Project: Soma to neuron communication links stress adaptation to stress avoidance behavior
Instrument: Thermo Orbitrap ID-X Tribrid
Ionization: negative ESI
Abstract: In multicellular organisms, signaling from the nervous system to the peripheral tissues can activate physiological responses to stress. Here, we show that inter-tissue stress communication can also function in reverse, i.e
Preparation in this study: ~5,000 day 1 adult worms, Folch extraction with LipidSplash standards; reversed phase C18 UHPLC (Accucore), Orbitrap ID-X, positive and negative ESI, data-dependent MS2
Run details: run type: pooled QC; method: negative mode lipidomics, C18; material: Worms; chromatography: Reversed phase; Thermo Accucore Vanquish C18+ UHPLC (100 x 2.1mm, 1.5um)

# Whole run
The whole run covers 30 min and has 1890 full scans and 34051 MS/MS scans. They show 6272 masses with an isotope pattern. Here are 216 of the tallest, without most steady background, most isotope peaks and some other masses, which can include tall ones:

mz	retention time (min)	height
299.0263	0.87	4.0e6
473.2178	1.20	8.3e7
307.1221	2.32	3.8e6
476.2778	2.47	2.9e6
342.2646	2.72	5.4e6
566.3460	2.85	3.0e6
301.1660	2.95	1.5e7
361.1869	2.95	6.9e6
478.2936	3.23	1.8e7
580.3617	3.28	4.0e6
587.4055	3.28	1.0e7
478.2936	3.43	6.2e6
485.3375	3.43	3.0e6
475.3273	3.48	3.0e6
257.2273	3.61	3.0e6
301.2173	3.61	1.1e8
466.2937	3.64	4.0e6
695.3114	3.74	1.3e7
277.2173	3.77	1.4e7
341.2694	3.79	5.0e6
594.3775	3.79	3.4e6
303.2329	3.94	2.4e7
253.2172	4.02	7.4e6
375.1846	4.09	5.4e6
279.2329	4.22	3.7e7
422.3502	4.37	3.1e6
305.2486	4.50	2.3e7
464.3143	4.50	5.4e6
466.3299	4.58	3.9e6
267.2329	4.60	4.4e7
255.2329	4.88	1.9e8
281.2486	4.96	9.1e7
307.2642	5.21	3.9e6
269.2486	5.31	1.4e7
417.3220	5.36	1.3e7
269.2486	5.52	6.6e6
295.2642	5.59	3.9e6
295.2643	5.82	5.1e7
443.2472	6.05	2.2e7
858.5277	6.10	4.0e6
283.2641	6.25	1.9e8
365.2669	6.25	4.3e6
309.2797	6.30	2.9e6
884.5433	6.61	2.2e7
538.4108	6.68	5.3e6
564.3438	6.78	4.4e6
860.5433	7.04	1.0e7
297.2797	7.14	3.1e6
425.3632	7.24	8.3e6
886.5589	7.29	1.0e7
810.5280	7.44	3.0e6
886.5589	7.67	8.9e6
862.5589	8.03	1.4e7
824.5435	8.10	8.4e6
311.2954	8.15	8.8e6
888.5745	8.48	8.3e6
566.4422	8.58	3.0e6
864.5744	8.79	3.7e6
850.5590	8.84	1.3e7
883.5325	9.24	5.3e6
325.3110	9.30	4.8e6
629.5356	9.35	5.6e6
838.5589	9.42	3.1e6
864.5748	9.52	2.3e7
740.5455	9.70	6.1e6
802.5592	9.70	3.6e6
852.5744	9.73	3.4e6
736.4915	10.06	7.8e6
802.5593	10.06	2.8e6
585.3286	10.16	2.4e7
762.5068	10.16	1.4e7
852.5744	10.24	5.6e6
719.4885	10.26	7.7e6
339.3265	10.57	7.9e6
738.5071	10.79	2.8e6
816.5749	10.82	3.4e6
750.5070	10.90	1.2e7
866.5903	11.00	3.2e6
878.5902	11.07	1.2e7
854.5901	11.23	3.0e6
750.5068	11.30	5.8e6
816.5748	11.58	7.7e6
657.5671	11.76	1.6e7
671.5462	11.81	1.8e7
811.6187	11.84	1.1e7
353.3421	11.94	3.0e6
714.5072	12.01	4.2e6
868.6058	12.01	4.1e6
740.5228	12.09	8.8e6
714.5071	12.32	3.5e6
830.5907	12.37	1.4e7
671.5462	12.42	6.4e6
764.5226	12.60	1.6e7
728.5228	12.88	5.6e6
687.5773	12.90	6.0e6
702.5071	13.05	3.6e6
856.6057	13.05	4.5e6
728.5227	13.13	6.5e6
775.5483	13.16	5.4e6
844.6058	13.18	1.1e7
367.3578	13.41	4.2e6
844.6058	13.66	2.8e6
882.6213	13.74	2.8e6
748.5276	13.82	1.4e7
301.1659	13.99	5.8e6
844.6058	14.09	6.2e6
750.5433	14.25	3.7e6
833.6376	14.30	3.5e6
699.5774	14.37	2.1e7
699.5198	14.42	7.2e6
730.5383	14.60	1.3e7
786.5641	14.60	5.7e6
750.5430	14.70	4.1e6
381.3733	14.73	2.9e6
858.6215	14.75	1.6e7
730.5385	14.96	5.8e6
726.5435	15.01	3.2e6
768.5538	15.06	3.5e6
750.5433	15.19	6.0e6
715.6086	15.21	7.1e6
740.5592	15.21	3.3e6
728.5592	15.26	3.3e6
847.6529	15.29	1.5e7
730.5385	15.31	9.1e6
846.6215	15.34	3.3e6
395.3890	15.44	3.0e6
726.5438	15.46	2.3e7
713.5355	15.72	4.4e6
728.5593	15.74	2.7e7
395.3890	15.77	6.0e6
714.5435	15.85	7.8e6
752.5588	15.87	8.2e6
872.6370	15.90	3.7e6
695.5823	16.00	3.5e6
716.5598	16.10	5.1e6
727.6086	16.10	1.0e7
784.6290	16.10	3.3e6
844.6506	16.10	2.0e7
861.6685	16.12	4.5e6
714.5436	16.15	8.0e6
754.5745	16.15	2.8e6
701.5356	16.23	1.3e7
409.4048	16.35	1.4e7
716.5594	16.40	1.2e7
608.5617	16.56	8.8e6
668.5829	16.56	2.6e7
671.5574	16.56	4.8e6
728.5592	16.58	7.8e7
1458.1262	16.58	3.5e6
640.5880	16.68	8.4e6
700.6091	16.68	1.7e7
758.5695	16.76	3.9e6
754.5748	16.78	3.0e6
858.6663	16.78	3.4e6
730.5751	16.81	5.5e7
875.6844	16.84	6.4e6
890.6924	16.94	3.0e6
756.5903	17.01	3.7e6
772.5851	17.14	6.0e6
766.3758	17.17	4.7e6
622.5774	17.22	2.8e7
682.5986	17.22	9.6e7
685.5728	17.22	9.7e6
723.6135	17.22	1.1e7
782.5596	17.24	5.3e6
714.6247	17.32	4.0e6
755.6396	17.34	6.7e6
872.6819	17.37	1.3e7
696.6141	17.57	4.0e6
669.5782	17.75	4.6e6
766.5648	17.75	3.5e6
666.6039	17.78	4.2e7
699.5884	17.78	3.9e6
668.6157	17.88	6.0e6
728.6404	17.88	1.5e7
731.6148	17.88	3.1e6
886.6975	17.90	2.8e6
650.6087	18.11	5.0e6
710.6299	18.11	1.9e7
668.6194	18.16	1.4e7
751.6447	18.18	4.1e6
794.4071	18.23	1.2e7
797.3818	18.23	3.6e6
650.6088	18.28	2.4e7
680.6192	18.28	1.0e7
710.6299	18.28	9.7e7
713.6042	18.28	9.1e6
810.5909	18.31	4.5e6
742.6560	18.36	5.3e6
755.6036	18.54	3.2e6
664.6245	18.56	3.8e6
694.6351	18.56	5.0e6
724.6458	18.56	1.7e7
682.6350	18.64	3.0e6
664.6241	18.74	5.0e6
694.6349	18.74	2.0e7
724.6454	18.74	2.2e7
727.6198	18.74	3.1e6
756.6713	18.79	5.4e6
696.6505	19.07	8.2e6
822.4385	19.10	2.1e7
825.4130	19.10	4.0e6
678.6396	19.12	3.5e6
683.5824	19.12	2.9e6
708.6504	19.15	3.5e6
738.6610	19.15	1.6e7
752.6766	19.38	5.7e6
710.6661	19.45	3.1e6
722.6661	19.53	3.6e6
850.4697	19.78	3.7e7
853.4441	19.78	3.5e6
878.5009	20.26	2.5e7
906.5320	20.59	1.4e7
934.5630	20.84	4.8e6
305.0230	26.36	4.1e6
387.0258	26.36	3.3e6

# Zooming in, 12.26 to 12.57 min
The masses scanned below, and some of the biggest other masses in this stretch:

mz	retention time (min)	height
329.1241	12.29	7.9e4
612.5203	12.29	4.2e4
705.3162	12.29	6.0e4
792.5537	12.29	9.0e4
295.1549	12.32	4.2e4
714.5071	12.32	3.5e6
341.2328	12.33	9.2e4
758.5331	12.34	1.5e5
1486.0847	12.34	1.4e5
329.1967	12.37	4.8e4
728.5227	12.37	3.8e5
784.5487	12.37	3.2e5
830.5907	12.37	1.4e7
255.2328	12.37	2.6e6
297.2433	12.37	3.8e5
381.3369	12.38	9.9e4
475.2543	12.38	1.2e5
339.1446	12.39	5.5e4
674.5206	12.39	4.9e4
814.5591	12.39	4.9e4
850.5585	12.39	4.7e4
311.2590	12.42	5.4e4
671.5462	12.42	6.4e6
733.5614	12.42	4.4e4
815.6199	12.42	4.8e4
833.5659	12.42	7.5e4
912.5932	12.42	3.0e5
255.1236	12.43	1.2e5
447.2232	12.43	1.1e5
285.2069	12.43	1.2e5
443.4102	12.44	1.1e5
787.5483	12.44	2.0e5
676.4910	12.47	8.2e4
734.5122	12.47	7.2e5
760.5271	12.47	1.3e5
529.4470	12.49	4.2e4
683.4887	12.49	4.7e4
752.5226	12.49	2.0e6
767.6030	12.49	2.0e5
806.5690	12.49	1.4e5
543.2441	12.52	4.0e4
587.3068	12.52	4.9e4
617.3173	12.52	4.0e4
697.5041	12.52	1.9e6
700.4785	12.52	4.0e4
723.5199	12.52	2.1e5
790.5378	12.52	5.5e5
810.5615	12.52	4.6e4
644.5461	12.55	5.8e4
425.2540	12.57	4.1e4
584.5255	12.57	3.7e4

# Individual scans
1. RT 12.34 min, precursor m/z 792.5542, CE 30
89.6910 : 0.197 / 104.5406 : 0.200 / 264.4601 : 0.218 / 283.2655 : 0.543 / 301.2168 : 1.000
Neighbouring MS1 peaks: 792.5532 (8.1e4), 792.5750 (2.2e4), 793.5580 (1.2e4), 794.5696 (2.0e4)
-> A weak lead: PE 40:5, C45H80NO8P, [M-H]-.

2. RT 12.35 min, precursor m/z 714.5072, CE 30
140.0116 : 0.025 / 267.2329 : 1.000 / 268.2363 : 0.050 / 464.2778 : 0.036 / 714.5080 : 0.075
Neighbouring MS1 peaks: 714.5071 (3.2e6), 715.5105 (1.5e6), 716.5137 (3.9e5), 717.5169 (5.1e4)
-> PE 17:1_17:1, C39H74NO8P, [M-H]-; phosphatidylethanolamine by its class-specific fragments.
Fragment ions: 267.2329 C17H31O2-; 714.5080 precursor

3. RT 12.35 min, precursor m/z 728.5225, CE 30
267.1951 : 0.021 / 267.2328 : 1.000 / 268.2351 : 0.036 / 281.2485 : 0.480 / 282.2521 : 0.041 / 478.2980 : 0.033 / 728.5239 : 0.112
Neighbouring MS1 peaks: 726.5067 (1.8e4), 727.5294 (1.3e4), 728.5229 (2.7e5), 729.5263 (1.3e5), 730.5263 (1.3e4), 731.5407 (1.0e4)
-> Tentative composition C40H75NO8P-.
Fragment ions: 267.2328 C17H31O2-; 281.2485 C18H33O2-; 728.5239 precursor

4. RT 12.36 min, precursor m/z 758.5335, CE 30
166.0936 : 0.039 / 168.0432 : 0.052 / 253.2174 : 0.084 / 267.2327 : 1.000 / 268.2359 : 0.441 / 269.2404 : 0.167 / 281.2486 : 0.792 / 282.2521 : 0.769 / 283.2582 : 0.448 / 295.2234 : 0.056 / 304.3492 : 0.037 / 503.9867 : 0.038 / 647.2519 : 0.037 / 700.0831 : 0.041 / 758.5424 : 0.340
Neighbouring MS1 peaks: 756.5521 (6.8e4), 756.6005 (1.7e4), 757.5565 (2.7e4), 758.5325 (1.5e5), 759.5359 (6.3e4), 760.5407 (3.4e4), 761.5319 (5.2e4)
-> Tentative composition C41H77NO9P-. Another ion of the same compound would help confirm this. Confidence 0.51.
Fragment ions: 168.0432 C4H11NO4P-; 253.2174 C16H29O2-; 267.2327 C17H31O2-; 281.2486 C18H33O2-; 758.5424 precursor

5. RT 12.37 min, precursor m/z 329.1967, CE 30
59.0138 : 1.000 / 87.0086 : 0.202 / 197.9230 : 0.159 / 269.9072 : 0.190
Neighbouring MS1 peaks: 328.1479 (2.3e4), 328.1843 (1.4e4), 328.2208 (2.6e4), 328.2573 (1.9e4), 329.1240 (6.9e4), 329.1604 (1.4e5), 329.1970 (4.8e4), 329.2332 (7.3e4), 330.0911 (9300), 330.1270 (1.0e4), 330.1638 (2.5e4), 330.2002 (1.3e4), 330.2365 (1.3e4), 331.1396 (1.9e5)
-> Tentative composition C17H29O6-. Confidence 0.87. The spectrum may be mixed.
Fragment ions: 59.0138 C2H3O2-; 87.0086 C3H3O3-

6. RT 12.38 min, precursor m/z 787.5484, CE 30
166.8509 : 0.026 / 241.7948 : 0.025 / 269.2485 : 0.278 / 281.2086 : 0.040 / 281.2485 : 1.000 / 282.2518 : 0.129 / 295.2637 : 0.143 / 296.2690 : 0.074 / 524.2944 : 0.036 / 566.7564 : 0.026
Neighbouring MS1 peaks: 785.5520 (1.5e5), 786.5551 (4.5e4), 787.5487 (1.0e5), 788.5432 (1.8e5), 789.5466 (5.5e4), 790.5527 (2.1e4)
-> C43H80O10P-; most likely C43H81O10P as [M-H]-. No structure assigned. Confidence 0.94. Class: Glycerophospholipids.
Fragment ions: 269.2485 C17H33O2-; 281.2485 C18H33O2-; 295.2637 C19H35O2-

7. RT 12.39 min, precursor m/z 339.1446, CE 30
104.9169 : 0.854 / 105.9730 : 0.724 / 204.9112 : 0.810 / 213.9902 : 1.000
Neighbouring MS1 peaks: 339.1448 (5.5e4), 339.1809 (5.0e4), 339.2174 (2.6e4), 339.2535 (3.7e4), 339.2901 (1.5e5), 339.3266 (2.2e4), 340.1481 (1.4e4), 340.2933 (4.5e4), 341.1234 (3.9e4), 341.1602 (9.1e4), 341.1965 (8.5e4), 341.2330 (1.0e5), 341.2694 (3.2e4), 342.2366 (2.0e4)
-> Tentative composition C17H23O7-. Another ion of the same compound would help confirm this. The spectrum may be mixed.

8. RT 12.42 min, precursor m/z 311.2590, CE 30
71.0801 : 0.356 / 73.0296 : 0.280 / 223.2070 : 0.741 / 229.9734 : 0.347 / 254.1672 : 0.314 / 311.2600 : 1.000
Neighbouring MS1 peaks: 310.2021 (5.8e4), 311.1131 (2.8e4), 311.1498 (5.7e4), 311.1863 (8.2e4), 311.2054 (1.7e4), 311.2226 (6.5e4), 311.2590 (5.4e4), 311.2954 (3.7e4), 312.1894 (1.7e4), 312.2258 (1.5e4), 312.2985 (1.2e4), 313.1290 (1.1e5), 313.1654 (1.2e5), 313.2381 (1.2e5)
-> Tentative composition C19H35O3-. Confidence 0.85. The spectrum may be mixed.
Fragment ions: 73.0296 C3H5O2-; 223.2070 C15H27O- (C4H8O2 lost); 311.2600 precursor

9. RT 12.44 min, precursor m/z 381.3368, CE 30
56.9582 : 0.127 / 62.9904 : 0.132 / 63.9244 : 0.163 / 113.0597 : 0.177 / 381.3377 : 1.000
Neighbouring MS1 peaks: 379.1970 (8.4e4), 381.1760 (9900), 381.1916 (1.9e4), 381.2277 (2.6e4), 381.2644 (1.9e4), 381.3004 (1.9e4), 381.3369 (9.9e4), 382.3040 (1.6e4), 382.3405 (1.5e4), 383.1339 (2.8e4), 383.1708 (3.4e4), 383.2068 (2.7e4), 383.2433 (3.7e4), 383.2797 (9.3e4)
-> Tentative composition C24H45O3-. A better scan would help confirm this.

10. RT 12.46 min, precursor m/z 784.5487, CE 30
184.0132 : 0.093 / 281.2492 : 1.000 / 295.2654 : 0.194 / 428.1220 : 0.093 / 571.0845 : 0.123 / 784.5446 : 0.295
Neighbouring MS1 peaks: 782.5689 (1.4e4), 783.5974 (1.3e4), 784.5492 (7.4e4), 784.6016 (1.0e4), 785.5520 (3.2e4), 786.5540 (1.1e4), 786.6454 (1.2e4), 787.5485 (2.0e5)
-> C43H79NO9P-; most likely C43H80NO9P as [M-H]-. No structure assigned. Confidence 0.71. Class: Glycerophospholipids.
Fragment ions: 281.2492 C18H33O2-; 784.5446 precursor
Chance of each structure for C43H80NO9P [M-H]-: CCCCCCCCC=CCCCCCCCC(=O)OCC(COP(=O)(O)OCCNC(C)=O)OC(=O)CCCCCCCC=CCCCCCCCC, p=0.18; CCCCCCCCC=CCCCCCCCC(=O)OCC(COP(=O)(O)OCC(N)C(C)=O)OC(=O)CCCCCCCC=CCCCCCCCC, p=0.05; something else, p=0.77

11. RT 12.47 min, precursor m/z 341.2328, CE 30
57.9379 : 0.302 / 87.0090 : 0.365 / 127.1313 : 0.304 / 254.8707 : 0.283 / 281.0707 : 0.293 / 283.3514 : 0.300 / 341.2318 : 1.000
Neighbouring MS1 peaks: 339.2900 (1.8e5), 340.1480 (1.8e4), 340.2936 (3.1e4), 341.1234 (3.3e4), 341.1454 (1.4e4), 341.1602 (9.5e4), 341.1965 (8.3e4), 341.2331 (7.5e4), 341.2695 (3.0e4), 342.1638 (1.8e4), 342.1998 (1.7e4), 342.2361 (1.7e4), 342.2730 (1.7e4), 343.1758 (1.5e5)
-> Tentative composition C19H33O5-. Much of the strong signal is not assigned to this ion. The spectrum may be mixed.

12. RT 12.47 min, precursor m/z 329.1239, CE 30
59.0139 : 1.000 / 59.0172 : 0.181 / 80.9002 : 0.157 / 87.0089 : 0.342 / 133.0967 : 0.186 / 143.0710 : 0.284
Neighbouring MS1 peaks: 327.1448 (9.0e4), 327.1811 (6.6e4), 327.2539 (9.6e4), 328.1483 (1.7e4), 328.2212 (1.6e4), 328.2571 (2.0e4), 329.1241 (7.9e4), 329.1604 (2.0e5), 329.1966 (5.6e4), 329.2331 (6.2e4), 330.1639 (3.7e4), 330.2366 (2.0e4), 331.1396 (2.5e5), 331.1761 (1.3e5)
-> Tentative composition C15H21O8-. A better scan would help confirm this. Confidence 0.88. The spectrum may be mixed.
Fragment ions: 59.0139 C2H3O2-; 87.0089 C3H3O3-; 143.0710 C7H11O3-

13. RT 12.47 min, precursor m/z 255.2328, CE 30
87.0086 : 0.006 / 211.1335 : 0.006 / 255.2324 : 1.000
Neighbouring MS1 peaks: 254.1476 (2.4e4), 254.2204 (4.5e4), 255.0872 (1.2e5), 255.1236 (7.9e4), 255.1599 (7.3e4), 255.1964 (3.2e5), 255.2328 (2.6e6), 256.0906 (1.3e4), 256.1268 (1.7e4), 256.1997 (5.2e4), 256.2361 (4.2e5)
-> Tentative composition C16H31O2-. A better scan would help confirm this.

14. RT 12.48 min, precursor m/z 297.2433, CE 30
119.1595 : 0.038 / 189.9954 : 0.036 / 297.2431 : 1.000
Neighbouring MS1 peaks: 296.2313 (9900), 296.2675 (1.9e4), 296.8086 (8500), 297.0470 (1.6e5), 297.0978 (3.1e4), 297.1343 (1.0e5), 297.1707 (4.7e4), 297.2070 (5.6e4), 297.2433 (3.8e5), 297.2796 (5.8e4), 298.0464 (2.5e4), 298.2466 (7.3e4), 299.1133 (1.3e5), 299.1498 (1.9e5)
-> Tentative composition C18H33O3-. A better scan would help confirm this. The spectrum may be mixed.

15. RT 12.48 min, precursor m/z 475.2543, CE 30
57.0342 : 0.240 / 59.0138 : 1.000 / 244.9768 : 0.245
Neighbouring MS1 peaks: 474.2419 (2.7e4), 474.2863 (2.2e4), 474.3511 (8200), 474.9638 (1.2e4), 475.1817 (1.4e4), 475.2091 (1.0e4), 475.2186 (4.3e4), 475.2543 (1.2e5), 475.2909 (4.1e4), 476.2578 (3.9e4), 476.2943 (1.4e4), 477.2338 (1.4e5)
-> Tentative composition C23H39O10-. A better scan would help confirm this. Confidence 0.84. The spectrum may be mixed.
Fragment ions: 57.0342 C3H5O-; 59.0138 C2H3O2-

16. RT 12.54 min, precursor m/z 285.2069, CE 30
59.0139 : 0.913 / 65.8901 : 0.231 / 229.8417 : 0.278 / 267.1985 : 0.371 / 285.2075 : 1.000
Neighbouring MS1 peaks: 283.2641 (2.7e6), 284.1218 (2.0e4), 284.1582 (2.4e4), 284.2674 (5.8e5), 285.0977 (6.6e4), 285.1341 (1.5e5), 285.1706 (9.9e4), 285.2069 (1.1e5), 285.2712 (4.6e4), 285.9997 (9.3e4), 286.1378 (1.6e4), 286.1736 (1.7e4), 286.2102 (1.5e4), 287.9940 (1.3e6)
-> C16H29O4-; most likely C16H30O4 as [M-H]-. No structure assigned. Confidence 0.72. The spectrum may be mixed.
Fragment ions: 59.0139 C2H3O2-; 285.2075 precursor

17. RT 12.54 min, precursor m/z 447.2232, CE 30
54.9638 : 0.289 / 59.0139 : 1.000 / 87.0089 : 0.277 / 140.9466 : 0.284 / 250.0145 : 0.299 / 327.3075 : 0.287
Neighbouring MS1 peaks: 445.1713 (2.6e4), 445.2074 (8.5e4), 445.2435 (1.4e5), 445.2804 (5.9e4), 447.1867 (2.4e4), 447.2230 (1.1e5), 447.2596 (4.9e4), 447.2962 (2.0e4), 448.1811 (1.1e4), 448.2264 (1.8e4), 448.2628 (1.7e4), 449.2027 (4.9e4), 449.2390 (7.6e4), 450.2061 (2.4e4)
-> Tentative composition C21H35O10-. Confidence 0.78.
Fragment ions: 59.0139 C2H3O2-; 87.0089 C3H3O3-

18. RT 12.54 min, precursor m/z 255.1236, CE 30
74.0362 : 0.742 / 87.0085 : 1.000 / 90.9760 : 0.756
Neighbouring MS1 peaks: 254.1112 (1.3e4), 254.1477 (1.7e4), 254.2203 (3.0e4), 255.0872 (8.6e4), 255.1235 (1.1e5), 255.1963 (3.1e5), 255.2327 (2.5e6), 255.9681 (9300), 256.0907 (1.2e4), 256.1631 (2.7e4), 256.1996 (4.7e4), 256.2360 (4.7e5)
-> Tentative composition C13H19O5-. The spectrum may be mixed.

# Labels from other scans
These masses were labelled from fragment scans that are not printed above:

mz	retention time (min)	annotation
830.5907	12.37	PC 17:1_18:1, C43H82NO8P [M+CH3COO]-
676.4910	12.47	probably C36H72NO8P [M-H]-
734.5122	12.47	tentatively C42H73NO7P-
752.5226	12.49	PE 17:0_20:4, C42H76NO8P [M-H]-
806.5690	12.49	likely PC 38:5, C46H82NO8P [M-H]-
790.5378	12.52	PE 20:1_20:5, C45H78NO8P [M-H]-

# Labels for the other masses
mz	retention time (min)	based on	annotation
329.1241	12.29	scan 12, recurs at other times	tentatively C15H21O8- (the spectrum may be mixed) (perhaps background, or a peak's tail)
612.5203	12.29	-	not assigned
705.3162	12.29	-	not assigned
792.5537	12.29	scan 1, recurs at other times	tentatively PE 40:5, C45H80NO8P [M-H]- (perhaps background, or a peak's tail)
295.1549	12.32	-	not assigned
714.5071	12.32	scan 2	PE 17:1_17:1, C39H74NO8P [M-H]-
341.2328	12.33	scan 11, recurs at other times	tentatively C19H33O5- (the spectrum may be mixed) (perhaps background, or a peak's tail)
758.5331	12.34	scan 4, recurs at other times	tentatively C41H77NO9P- (perhaps background, or a peak's tail)
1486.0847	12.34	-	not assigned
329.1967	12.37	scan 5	tentatively C17H29O6- (the spectrum may be mixed)
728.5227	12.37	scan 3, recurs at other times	tentatively C40H75NO8P- (perhaps background, or a peak's tail)
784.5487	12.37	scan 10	probably C43H80NO9P [M-H]-
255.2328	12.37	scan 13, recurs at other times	tentatively C16H31O2- (perhaps background, or a peak's tail)
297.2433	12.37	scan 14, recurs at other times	tentatively C18H33O3- (the spectrum may be mixed) (perhaps background, or a peak's tail)
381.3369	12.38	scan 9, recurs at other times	tentatively C24H45O3- (perhaps background, or a peak's tail)
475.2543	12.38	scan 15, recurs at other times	tentatively C23H39O10- (the spectrum may be mixed) (perhaps background, or a peak's tail)
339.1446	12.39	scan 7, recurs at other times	tentatively C17H23O7- (the spectrum may be mixed) (perhaps background, or a peak's tail)
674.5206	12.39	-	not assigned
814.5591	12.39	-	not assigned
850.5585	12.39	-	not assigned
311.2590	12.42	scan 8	tentatively C19H35O3- (the spectrum may be mixed)
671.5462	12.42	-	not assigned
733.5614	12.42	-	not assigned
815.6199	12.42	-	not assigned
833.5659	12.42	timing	probably [M+NO3]- of the molecule that gives 830.5907 (PC 17:1_18:1)
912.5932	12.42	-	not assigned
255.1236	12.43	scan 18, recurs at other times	tentatively C13H19O5- (the spectrum may be mixed) (perhaps background, or a peak's tail)
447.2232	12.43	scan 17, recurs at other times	tentatively C21H35O10- (perhaps background, or a peak's tail)
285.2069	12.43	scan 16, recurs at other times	probably C16H30O4 [M-H]- (the spectrum may be mixed) (perhaps background, or a peak's tail)
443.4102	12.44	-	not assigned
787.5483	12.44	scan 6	probably C43H81O10P [M-H]-
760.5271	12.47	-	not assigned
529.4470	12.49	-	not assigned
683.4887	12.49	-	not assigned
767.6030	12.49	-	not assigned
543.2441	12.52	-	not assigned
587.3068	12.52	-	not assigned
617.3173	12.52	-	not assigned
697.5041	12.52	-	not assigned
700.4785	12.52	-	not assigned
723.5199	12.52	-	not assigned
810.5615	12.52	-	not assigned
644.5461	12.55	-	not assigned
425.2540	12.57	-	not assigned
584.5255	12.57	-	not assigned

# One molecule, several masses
- At 12.37 min, 2 masses probably come from one molecule, PC 17:1_18:1 (C43H82NO8P): 830.5907 [M+CH3COO]- and 833.5659 [M+NO3]-.